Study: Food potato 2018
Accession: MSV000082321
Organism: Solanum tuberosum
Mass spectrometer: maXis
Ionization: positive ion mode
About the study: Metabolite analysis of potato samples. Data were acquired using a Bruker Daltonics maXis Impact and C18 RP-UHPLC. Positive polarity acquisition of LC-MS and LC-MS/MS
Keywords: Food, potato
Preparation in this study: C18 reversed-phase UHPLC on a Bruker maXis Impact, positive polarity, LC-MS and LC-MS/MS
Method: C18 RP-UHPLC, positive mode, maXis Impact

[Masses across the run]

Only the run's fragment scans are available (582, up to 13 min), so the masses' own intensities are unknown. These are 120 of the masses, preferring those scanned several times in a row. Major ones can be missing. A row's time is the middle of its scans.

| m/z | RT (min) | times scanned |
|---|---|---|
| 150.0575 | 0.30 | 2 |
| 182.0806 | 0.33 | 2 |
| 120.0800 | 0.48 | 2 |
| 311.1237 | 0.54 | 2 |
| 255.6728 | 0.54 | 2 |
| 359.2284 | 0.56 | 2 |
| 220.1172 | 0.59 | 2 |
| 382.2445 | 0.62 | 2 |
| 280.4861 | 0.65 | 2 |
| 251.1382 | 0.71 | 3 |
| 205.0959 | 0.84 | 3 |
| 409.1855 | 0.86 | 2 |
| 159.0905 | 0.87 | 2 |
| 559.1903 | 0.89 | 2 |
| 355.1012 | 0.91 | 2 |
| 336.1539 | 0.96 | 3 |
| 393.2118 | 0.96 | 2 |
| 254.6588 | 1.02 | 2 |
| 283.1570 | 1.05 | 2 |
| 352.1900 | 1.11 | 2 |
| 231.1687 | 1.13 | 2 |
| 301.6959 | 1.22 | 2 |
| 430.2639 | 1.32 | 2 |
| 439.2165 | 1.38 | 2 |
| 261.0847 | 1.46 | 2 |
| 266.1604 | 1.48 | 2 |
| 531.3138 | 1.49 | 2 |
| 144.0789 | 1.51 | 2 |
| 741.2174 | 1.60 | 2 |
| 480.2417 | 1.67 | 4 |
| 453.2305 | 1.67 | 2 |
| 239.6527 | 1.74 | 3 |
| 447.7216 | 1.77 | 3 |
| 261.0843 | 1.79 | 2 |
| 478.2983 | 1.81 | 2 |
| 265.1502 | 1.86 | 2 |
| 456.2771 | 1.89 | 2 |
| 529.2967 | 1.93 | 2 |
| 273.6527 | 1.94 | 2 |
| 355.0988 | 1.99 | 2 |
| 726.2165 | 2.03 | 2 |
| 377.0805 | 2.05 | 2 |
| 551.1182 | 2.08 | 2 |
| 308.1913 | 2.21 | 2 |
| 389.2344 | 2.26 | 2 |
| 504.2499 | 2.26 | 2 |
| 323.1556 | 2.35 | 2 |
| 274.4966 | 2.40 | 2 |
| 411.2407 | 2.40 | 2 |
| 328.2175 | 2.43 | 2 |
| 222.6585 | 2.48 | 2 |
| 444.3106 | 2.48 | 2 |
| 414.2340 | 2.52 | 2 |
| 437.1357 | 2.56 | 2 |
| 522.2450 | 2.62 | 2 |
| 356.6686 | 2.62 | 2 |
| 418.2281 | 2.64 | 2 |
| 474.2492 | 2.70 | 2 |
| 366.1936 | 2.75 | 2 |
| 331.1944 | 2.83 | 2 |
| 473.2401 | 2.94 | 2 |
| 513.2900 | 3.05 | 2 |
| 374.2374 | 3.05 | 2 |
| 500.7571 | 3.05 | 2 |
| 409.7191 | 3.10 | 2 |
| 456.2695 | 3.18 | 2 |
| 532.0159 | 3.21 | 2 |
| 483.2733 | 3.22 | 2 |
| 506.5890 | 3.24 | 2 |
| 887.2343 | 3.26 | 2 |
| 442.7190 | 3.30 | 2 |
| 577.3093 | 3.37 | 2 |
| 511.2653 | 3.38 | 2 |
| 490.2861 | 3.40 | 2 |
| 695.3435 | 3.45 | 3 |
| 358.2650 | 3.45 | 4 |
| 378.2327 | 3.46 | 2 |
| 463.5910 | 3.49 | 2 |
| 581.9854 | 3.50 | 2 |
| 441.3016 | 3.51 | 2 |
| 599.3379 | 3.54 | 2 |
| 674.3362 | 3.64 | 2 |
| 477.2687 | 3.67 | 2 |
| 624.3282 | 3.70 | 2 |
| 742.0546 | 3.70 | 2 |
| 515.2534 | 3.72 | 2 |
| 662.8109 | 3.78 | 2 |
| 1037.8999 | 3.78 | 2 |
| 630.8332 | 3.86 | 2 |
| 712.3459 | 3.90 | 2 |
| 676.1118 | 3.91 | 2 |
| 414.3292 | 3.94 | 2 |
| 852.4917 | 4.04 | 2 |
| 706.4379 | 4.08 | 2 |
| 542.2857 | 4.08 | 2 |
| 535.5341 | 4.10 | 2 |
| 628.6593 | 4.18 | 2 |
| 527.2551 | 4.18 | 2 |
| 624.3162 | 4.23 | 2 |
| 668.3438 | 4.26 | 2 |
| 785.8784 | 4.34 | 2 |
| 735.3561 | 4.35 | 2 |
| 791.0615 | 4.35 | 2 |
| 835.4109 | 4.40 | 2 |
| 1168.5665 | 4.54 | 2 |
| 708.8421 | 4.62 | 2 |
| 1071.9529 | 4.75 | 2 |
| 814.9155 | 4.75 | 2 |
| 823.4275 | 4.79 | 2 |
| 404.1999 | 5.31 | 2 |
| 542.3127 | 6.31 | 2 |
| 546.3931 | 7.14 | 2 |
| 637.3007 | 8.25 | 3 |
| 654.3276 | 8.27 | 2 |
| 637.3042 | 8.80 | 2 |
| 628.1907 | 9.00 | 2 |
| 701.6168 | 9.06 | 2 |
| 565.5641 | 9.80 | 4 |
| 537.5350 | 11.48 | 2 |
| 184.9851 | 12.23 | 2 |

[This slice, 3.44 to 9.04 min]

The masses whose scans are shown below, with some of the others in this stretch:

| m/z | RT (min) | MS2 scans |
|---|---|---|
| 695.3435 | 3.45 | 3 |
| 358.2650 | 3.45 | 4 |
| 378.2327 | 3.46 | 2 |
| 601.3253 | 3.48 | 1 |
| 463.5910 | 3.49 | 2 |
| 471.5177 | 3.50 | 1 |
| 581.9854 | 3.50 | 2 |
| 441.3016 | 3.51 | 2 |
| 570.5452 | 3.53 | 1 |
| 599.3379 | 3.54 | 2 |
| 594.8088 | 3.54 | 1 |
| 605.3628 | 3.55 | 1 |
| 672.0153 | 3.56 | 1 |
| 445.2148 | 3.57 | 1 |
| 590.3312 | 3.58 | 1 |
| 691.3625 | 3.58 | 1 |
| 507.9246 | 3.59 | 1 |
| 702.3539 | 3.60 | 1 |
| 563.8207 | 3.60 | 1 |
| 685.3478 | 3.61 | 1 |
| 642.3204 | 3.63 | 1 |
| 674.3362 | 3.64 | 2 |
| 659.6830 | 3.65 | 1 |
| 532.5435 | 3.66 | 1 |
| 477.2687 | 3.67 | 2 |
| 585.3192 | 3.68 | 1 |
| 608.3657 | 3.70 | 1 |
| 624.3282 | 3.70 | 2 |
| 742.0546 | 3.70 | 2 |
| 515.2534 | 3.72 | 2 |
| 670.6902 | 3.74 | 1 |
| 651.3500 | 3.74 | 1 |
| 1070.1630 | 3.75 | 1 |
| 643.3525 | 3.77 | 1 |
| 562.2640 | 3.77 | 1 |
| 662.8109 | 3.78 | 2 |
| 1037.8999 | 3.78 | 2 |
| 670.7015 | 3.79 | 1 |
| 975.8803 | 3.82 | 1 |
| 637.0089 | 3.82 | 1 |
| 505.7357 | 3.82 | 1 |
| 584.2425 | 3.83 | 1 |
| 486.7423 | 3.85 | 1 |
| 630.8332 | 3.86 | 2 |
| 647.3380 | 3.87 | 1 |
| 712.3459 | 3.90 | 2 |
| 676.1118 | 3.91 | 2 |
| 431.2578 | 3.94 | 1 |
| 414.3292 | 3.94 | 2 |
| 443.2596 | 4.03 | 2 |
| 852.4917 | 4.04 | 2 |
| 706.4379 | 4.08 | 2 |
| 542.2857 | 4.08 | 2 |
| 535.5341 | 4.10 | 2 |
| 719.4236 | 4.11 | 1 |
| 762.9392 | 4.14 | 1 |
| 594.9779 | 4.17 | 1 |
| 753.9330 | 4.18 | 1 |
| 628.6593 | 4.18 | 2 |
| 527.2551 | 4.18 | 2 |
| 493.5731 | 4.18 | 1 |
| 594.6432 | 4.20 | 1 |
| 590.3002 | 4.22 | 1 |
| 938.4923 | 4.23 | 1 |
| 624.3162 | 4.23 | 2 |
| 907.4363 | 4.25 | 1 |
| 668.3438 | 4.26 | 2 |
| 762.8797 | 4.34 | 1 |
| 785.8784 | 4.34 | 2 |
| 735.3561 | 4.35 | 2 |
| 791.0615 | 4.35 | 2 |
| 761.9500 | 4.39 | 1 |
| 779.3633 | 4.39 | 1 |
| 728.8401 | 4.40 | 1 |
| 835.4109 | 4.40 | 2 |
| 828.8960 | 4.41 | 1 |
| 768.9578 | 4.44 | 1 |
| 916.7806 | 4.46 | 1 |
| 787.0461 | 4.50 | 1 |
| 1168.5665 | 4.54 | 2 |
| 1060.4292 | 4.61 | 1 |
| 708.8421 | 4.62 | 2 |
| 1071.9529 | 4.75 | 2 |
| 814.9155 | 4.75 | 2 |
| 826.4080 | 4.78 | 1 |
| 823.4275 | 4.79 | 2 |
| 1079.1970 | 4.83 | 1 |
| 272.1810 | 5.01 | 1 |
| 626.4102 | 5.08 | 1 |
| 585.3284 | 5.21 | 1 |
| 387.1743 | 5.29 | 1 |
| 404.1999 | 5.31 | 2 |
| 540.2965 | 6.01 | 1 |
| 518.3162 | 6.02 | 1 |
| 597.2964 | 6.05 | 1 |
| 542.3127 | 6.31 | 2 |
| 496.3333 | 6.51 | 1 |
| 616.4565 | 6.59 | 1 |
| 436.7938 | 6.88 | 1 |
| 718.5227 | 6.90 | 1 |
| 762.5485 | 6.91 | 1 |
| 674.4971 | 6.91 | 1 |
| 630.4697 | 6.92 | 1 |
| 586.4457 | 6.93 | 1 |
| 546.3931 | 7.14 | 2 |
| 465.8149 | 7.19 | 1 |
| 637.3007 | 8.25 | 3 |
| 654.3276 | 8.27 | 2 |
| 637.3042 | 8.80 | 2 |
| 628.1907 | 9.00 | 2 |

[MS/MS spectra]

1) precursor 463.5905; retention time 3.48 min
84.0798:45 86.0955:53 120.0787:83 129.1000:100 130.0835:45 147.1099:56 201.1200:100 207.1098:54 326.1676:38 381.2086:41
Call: By mass alone: 147.1099 C6H15N2O2+, 86.0955 C5H12N+, 84.0798 C5H10N+. Possible markers: 86.0955 (leucine or isoleucine immonium), 84.0798 (lysine or pipecolate immonium).

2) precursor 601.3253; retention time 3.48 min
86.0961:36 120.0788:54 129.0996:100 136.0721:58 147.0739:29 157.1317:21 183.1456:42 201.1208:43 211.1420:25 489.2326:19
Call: By mass alone: 147.0739 C5H11N2O3+, 86.0961 C5H12N+. Possible markers: 86.0961 (leucine or isoleucine immonium).

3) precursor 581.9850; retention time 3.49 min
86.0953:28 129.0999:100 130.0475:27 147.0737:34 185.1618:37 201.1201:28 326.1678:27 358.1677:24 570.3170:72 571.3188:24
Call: By mass alone: 147.0737 C5H11N2O3+, 86.0953 C5H12N+. Possible markers: 86.0953 (leucine or isoleucine immonium).

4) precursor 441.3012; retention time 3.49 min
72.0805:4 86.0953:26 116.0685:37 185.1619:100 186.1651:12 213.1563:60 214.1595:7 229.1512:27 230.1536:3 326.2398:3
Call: C22H41N4O5+; most likely C22H40N4O5 as [M+H]+. No structure assigned. A better scan would help confirm this. Confidence 0.76.
Fragment ions: 229.1512 = C11H21N2O3+ | 213.1563 = C11H21N2O2+ | 185.1619 = C10H21N2O+ | 86.0953 = C5H12N+

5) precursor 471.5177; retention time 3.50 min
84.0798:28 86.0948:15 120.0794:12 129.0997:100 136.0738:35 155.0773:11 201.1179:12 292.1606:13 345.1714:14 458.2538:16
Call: By mass alone: 86.0948 C5H12N+, 84.0798 C5H10N+. Possible markers: 84.0798 (lysine or pipecolate immonium).

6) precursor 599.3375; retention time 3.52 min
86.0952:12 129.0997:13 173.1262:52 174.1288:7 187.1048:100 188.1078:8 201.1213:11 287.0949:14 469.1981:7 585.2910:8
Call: By mass alone: 86.0952 C5H12N+.

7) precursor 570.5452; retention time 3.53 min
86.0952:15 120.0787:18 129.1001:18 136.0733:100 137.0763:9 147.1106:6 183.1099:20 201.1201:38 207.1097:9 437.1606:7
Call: By mass alone: 86.0952 C5H12N+. Possible markers: 86.0952 (leucine or isoleucine immonium).

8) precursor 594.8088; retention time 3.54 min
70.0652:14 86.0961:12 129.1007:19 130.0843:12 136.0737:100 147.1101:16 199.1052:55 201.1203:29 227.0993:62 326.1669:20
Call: By mass alone: 147.1101 C6H15N2O2+, 86.0961 C5H12N+, 70.0652 C4H8N+.

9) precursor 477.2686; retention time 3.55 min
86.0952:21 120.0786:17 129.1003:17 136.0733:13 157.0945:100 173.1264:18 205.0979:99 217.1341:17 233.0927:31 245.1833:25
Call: C21H41N4O6S+; most likely C21H40N4O6S as [M+H]+. No structure assigned. A better scan would help confirm this. Confidence 0.87.
Fragment ions: 245.1833 = C12H25N2O3+ | 173.1264 = C8H17N2O2+ | 157.0945 = C7H13N2O2+ | 86.0952 = C5H12N+

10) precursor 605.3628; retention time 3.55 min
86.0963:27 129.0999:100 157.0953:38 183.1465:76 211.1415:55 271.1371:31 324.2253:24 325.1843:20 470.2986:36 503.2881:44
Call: By mass alone: 86.0963 C5H12N+. Possible markers: 86.0963 (leucine or isoleucine immonium).

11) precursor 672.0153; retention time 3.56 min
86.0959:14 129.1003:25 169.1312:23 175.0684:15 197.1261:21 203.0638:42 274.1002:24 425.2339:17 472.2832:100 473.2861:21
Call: By mass alone: 86.0959 C5H12N+.

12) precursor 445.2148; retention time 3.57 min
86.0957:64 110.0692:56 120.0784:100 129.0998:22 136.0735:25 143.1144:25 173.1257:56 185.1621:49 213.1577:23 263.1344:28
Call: By mass alone: 86.0957 C5H12N+. Possible markers: 86.0957 (leucine or isoleucine immonium).

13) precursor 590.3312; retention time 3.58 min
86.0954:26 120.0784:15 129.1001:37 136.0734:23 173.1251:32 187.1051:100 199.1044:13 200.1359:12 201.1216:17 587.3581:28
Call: By mass alone: 86.0954 C5H12N+. Possible markers: 86.0954 (leucine or isoleucine immonium).

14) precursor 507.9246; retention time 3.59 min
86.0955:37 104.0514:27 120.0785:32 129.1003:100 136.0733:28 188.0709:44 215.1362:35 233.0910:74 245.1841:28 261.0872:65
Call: By mass alone: 86.0955 C5H12N+. Possible markers: 86.0955 (leucine or isoleucine immonium).

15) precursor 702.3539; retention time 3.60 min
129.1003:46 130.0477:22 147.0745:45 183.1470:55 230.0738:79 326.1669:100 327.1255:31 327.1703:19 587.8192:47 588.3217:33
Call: Unknown.

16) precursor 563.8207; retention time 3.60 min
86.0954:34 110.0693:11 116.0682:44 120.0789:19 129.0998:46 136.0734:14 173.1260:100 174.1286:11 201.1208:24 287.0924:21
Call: By mass alone: 116.0682 C5H10NO2+, 86.0954 C5H12N+. Possible markers: 86.0954 (leucine or isoleucine immonium).

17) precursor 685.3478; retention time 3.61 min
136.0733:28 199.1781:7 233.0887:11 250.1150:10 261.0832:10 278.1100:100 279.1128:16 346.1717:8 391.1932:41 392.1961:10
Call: No annotation.

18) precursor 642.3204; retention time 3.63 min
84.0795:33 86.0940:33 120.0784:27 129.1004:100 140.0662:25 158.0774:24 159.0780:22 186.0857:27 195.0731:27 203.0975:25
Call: By mass alone: 86.0940 C5H12N+, 84.0795 C5H10N+. Possible markers: 86.0940 (leucine or isoleucine immonium), 84.0795 (lysine or pipecolate immonium).

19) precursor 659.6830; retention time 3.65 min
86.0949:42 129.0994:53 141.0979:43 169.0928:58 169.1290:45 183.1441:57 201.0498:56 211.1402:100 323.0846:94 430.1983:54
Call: By mass alone: 86.0949 C5H12N+. Possible markers: 86.0949 (leucine or isoleucine immonium).

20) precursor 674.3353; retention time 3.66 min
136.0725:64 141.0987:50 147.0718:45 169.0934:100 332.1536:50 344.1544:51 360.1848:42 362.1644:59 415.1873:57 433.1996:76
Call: Unassigned.

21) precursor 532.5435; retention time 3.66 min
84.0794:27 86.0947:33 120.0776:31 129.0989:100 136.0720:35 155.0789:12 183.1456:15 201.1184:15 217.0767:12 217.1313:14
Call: By mass alone: 86.0947 C5H12N+, 84.0794 C5H10N+. Possible markers: 86.0947 (leucine or isoleucine immonium), 84.0794 (lysine or pipecolate immonium).

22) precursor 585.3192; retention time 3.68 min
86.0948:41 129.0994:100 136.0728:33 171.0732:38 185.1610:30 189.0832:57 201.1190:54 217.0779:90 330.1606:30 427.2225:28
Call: By mass alone: 86.0948 C5H12N+. Possible markers: 86.0948 (leucine or isoleucine immonium).

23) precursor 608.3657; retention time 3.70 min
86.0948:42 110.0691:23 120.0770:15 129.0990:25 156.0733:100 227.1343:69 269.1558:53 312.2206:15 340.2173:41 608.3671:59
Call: C29H50N7O7+; most likely C29H49N7O7 as [M+H]+. No structure assigned. Confidence 0.72.
Fragment ions: 608.3671 = C29H50N7O7+ (precursor) | 312.2206 = C11H30N5O5+ | 227.1343 = C6H19N4O5+ | 110.0691 = C5H8N3+ | 86.0948 = C5H12N+

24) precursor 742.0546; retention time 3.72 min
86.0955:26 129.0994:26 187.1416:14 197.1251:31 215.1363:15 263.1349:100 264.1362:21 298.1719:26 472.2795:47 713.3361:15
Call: By mass alone: 86.0955 C5H12N+. Possible markers: 86.0955 (leucine or isoleucine immonium).

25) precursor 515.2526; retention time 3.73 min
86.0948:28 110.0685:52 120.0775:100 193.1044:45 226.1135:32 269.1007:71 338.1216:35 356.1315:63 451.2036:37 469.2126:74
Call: Precursor loses C2H6O to 469.2126. By mass alone: 86.0948 C5H12N+. Possible markers: 86.0948 (leucine or isoleucine immonium).

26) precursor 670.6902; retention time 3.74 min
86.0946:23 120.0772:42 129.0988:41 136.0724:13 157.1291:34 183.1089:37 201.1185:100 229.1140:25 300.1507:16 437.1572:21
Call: By mass alone: 86.0946 C5H12N+. Possible markers: 86.0946 (leucine or isoleucine immonium).

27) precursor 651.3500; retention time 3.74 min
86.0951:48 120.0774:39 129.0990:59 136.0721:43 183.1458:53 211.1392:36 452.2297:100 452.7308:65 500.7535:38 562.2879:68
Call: By mass alone: 86.0951 C5H12N+. Possible markers: 86.0951 (leucine or isoleucine immonium).

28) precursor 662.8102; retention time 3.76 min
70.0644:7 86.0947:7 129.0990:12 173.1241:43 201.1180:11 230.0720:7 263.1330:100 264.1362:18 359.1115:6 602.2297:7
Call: By mass alone: 86.0947 C5H12N+, 70.0644 C4H8N+.

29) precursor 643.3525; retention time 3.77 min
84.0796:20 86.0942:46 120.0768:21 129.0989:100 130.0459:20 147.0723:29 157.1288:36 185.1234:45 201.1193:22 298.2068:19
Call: By mass alone: 86.0942 C5H12N+, 84.0796 C5H10N+. Possible markers: 86.0942 (leucine or isoleucine immonium), 84.0796 (lysine or pipecolate immonium).

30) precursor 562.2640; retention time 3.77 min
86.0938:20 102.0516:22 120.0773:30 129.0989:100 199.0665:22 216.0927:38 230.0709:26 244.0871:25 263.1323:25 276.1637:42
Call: No confident match or formula.

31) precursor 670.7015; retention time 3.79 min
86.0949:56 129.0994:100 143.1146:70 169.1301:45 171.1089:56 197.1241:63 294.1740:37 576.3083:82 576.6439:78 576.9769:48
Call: By mass alone: 86.0949 C5H12N+. Possible markers: 86.0949 (leucine or isoleucine immonium).

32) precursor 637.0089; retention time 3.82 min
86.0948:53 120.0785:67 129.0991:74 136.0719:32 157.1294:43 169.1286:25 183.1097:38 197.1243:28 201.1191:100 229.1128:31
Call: By mass alone: 86.0948 C5H12N+. Possible markers: 86.0948 (leucine or isoleucine immonium).

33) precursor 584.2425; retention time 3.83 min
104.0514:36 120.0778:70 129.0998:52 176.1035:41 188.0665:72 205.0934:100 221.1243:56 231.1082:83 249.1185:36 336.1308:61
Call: C29H38N5O6S+; most likely C29H37N5O6S as [M+H]+. No structure assigned. Confidence 0.98. Likely class: Polypeptides.
Fragment ions: 231.1082 = C8H15N4O4+ | 104.0514 = C4H10NS+
Chance of each structure for C29H37N5O6S [M+H]+: CSCCC(NC(=O)C(NC(=O)C(N)Cc1ccccc1)C(C)O)C(=O)NC(Cc1c[nH]c2ccccc12)C(=O)O (in silico) (0.20) | other (0.80)

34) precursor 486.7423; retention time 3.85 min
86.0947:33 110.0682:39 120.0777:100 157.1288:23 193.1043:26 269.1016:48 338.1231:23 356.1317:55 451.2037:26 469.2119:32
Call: By mass alone: 86.0947 C5H12N+. Possible markers: 86.0947 (leucine or isoleucine immonium).

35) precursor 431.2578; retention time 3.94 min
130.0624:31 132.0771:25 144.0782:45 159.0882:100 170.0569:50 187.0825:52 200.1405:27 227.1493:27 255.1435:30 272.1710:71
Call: Ion formula probably C23H35N4O4+. This spectrum alone may not be enough to confirm it. Confidence 0.61.
Fragment ions: 255.1435 = C11H19N4O3+ | 227.1493 = C10H19N4O2+ | 200.1405 = C14H18N+ | 144.0782 = C10H10N+ | 130.0624 = C9H8N+
Chance of each structure for C23H34N4O4 [M+H]+: CC(C)CC(N)C(=O)NC(CC(C)C)C(=O)NC(Cc1c[nH]c2ccccc12)C(=O)O (0.09) | CCC(C)C(N)C(=O)NC(CC(C)C)C(=O)NC(Cc1c[nH]c2ccccc12)C(=O)O (0.06) | CCC(C)C(NC(=O)C(N)CC(C)C)C(=O)NC(Cc1c[nH]c2ccccc12)C(=O)O (0.06) | CCC(C)C(N)C(=O)NC(C(=O)NC(Cc1c[nH]c2ccccc12)C(=O)O)C(C)CC (0.04) | other (0.75)

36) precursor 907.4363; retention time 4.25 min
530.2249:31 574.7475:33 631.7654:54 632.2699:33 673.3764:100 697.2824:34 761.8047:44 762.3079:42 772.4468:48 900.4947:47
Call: No confident match or formula.

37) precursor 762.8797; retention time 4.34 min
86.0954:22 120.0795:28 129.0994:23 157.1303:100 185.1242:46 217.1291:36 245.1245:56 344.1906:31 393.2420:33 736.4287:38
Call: By mass alone: 86.0954 C5H12N+. Possible markers: 86.0954 (leucine or isoleucine immonium).

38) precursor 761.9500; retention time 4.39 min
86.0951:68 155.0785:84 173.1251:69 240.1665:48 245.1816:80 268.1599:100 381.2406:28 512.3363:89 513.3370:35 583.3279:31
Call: By mass alone: 86.0951 C5H12N+. Possible markers: 86.0951 (leucine or isoleucine immonium).

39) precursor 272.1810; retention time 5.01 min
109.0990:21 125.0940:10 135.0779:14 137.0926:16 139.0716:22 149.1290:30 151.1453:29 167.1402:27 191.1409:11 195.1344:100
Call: C14H26NO4+; most likely C14H22O4 as [M+NH4]+. No structure assigned. Confidence 0.98.
Fragment ions: 195.1344 = C12H19O2+ loss of C2H7NO2 | 191.1409 = C13H19O+ | 167.1402 = C11H19O+ | 151.1453 = C11H19+ | 135.0779 = C9H11O+ | 125.0940 = C8H13O+ | 109.0990 = C8H13+

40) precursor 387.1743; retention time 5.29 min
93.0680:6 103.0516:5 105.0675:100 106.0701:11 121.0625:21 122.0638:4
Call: [M+H]+ of C22H26O6; best candidate, uncertain: Cc1ccc(C2OC3COC(c4ccc(C)cc4)OC3C(C(O)CO)O2)cc1. Confidence 0.51.
Fragment ions: 121.0625 = C8H9O+ | 105.0675 = C8H9+ | 103.0516 = C8H7+ | 93.0680 = C7H9+
Chance of each structure for C22H26O6 [M+H]+: Cc1ccc(C2OC3COC(c4ccc(C)cc4)OC3C(C(O)CO)O2)cc1 (0.51) | Cc1ccc(C2OCC(C3OC(c4ccc(C)cc4)OC3C(O)CO)O2)cc1 (0.05) | Cc1ccc(C2OCC(C(O)C(O)C3COC(c4ccc(C)cc4)O3)O2)cc1 (0.04) | other (0.40)

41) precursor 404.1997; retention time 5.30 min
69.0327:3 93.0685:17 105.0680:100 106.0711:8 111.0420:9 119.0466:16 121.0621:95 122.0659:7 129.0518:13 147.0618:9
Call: Elutes with scan 40, and together they fit one molecule, C22H26O6, as [M+H]+ there and [M+NH4]+ here. The ion is then C22H30NO6+.
Fragment ions: 129.0518 = C6H9O3+ | 121.0621 = C8H9O+ | 119.0466 = C8H7O+ | 111.0420 = C6H7O2+ | 105.0680 = C8H9+ | 93.0685 = C7H9+
Chance of each structure for C22H26O6 [M+NH4]+: Cc1ccc(C2OC3COC(c4ccc(C)cc4)OC3C(C(O)CO)O2)cc1 (0.47) | Cc1ccc(C2OCC(C(O)C(O)C3COC(c4ccc(C)cc4)O3)O2)cc1 (0.09) | Cc1ccccc1C1OC2COC(c3ccccc3C)OC2C(C(O)CO)O1 (0.04) | Cc1ccc(C2OCC(C3OC(c4ccc(C)cc4)OC3C(O)CO)O2)cc1 (0.03) | other (0.37)

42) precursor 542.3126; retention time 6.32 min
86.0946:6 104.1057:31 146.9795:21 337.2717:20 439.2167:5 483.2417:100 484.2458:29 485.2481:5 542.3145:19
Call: C26H50NNaO7P+; most likely C26H50NO7P as [M+Na]+. No structure assigned. Confidence 0.99.
Fragment ions: 542.3145 = C26H50NNaO7P+ (precursor) | 483.2417 = C23H41NaO7P+ loss of C3H9N | 439.2167 = C21H37NaO6P+ | 146.9795 = C2H5NaO4P+ | 104.1057 = C5H14NO+ | 86.0946 = C5H12N+

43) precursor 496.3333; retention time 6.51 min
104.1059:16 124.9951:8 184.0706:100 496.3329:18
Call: The ion is C24H51NO7P+. Confidence 0.99.
Fragment ions: 496.3329 = C24H51NO7P+ (precursor) | 184.0706 = C5H15NO4P+ | 104.1059 = C5H14NO+

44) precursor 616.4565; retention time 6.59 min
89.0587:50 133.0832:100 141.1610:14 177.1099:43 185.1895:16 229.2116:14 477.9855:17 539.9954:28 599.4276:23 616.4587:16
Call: Precursor loses NH3 to 599.4276. By mass alone: 141.1610 C10H21+, 89.0587 C4H9O2+. Possible markers: 89.0587 (polyethylene glycol unit). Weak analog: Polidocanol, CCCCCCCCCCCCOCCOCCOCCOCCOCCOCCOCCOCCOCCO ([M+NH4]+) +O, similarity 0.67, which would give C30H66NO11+.

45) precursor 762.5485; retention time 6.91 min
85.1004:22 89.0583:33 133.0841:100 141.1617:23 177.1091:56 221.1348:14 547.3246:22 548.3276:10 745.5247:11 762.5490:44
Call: Ion formula probably C37H80NO14+. Confidence 0.62.
Fragment ions: 762.5490 = C37H80NO14+ (precursor) | 745.5247 = C37H77O14+ loss of NH3 | 547.3246 = C24H51O13+ | 221.1348 = C10H21O5+ | 177.1091 = C8H17O4+ | 141.1617 = C10H21+ | 133.0841 = C6H13O3+ | 89.0583 = C4H9O2+ | 85.1004 = C6H13+
Chance of each structure for C37H76O14 [M+NH4]+: CCCCCCCCCCCOCCOCCOCCOCCOCCOCCOCCOCCOCCOCCOCCOCCOCCO (0.49) | other (0.51)

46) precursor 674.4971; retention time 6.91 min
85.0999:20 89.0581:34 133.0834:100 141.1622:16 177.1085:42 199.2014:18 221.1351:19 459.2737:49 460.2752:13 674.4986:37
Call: C33H72NO12+; most likely C33H68O12 as [M+NH4]+. No structure assigned. Confidence 0.95. Likely class: Organooxygen compounds.
Fragment ions: 674.4986 = C33H72NO12+ (precursor) | 459.2737 = C20H43O11+ | 221.1351 = C10H21O5+ | 141.1622 = C10H21+ | 133.0834 = C6H13O3+ | 89.0581 = C4H9O2+ | 85.0999 = C6H13+
Chance of each structure for C33H68O12 [M+NH4]+: CCCCCCCCCCOCC(C)OCCOCCOCCOCCOCCOCCOCCOCCOCCOCCO (in silico) (0.14) | other (0.86)

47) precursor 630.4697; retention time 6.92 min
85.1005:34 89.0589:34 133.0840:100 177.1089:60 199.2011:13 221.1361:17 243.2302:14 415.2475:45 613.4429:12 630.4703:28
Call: C31H68NO11+; most likely C31H64O11 as [M+NH4]+. No structure assigned. Confidence 0.81.
Fragment ions: 630.4703 = C31H68NO11+ (precursor) | 613.4429 = C31H65O11+ loss of NH3 | 415.2475 = C18H39O10+ | 243.2302 = C15H31O2+ | 221.1361 = C10H21O5+ | 177.1089 = C8H17O4+ | 133.0840 = C6H13O3+ | 89.0589 = C4H9O2+ | 85.1005 = C6H13+
Chance of each structure for C31H64O11 [M+NH4]+: CCCCCCCCCCOCC(C)OCCOCCOCCOCCOCCOCCOCCOCCOCCO (in silico) (0.11) | other (0.89)

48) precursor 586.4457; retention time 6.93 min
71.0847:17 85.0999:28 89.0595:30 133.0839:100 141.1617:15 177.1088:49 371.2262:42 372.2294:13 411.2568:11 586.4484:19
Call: C29H64NO10+; most likely C29H60O10 as [M+NH4]+. No structure assigned. Confidence 0.94.
Fragment ions: 586.4484 = C29H64NO10+ (precursor) | 371.2262 = C16H35O9+ | 177.1088 = C8H17O4+ | 141.1617 = C10H21+ | 133.0839 = C6H13O3+ | 89.0595 = C4H9O2+ | 85.0999 = C6H13+ | 71.0847 = C5H11+
Chance of each structure for C29H60O10 [M+NH4]+: CCCCCCCCCCOCC(C)OCCOCCOCCOCCOCCOCCOCCOCCO (in silico) (0.12) | other (0.88)

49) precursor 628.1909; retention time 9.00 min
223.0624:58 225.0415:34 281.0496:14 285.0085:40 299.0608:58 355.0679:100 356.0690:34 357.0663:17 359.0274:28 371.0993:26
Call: Formula only (level 4): ion C27H34NO16+; adduct uncertain.
Fragment ions: 299.0608 = C9H15O11+ | 285.0085 = C7H9O12+ | 281.0496 = C9H13O10+

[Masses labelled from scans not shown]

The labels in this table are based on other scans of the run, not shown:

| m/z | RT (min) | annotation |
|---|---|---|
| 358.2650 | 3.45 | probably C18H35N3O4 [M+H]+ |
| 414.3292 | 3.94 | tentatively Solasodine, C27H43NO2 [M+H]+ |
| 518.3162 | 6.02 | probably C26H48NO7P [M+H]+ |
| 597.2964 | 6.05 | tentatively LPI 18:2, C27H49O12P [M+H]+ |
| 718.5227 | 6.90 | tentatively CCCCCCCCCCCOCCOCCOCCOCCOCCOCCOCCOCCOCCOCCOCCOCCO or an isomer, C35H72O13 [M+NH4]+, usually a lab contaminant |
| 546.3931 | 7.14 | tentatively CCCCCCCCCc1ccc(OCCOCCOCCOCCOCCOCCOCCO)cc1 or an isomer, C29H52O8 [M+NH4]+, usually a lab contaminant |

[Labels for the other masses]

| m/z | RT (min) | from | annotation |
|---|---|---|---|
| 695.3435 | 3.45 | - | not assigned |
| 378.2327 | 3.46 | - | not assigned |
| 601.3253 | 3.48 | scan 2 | not assigned |
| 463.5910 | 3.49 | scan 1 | not assigned |
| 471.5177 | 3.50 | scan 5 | not assigned |
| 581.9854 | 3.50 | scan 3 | not assigned |
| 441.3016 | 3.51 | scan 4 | probably C22H40N4O5 [M+H]+ |
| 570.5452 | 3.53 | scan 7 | not assigned |
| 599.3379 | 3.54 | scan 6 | not assigned |
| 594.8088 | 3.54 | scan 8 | not assigned |
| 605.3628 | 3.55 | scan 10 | not assigned |
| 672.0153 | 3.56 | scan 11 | not assigned |
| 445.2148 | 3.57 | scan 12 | not assigned |
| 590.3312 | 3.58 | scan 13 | not assigned |
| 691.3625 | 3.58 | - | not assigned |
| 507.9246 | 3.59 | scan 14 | not assigned |
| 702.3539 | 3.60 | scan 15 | not assigned |
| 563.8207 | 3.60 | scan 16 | not assigned |
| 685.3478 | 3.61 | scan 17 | not assigned |
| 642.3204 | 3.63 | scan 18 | not assigned |
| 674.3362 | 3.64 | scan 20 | not assigned |
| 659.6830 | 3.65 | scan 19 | not assigned |
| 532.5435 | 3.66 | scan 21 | not assigned |
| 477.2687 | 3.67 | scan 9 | probably C21H40N4O6S [M+H]+ |
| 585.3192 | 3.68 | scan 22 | not assigned |
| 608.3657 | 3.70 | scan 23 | probably C29H49N7O7 [M+H]+ |
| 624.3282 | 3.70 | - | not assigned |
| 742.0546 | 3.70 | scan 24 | not assigned |
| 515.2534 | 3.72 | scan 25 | not assigned |
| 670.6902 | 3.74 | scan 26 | not assigned |
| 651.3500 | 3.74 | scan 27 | not assigned |
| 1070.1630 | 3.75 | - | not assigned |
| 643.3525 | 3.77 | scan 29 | not assigned |
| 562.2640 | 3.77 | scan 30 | not assigned |
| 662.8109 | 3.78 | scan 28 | not assigned |
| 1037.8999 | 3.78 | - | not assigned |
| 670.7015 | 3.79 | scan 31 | not assigned |
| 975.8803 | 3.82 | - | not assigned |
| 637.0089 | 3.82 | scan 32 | not assigned |
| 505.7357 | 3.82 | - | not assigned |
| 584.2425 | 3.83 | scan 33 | probably C29H37N5O6S [M+H]+ |
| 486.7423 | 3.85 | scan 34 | not assigned |
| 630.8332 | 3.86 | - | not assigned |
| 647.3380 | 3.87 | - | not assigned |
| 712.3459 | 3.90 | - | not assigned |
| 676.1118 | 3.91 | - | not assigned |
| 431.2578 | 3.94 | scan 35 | tentatively C23H35N4O4+ |
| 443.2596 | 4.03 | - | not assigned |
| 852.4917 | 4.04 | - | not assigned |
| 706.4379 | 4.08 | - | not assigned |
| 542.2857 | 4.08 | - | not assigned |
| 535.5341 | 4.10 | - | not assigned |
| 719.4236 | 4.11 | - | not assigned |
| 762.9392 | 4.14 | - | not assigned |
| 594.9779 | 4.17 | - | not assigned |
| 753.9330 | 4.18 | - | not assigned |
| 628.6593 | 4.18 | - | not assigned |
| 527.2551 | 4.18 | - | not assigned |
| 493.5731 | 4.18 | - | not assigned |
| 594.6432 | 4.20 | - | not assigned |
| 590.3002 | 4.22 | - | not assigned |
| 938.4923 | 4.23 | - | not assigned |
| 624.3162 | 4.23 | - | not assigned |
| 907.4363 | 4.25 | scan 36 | not assigned |
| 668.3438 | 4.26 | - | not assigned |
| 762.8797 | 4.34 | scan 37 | not assigned |
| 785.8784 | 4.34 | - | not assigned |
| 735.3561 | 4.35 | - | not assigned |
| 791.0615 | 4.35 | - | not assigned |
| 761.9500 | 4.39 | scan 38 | not assigned |
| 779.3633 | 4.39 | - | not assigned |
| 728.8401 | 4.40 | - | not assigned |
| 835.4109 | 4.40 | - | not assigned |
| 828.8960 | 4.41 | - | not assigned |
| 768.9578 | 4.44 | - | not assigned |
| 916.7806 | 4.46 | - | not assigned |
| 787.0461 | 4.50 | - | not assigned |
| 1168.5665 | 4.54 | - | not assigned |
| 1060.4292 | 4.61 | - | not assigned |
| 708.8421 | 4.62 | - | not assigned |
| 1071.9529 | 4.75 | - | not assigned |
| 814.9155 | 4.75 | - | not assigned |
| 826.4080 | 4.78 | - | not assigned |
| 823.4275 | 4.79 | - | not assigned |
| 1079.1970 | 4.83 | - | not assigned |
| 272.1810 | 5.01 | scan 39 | probably C14H22O4 [M+NH4]+ |
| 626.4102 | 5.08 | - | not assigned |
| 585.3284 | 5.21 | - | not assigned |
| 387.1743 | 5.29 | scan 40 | tentatively Cc1ccc(C2OC3COC(c4ccc(C)cc4)OC3C(C(O)CO)O2)cc1, C22H26O6 [M+H]+ |
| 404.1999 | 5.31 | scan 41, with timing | probably [M+NH4]+ of the molecule that gives 387.1743 (C22H26O6) |
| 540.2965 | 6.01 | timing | probably [M+Na]+ of the molecule that gives 518.3162 (C26H48NO7P) |
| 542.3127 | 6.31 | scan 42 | probably C26H50NO7P [M+Na]+ |
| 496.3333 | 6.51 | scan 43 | C24H51NO7P+ |
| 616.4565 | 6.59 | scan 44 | not assigned |
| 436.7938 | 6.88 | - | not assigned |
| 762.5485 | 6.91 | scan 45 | tentatively C37H80NO14+ |
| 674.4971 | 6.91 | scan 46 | probably C33H68O12 [M+NH4]+ |
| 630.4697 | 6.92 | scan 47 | probably C31H64O11 [M+NH4]+ |
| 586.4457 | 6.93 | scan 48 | probably C29H60O10 [M+NH4]+ |
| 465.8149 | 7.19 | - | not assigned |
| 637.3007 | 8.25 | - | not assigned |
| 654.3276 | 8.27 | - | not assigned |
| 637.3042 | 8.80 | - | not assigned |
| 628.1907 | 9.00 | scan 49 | C27H34NO16+ |

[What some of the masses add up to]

- At 5.29 min, 2 masses probably come from one molecule, tentatively Cc1ccc(C2OC3COC(c4ccc(C)cc4)OC3C(C(O)CO)O2)cc1 (C22H26O6): 387.1743 [M+H]+ and 404.1999 [M+NH4]+.
- At 6.02 min, 2 masses probably come from one molecule, C26H48NO7P: 518.3162 [M+H]+ and 540.2965 [M+Na]+.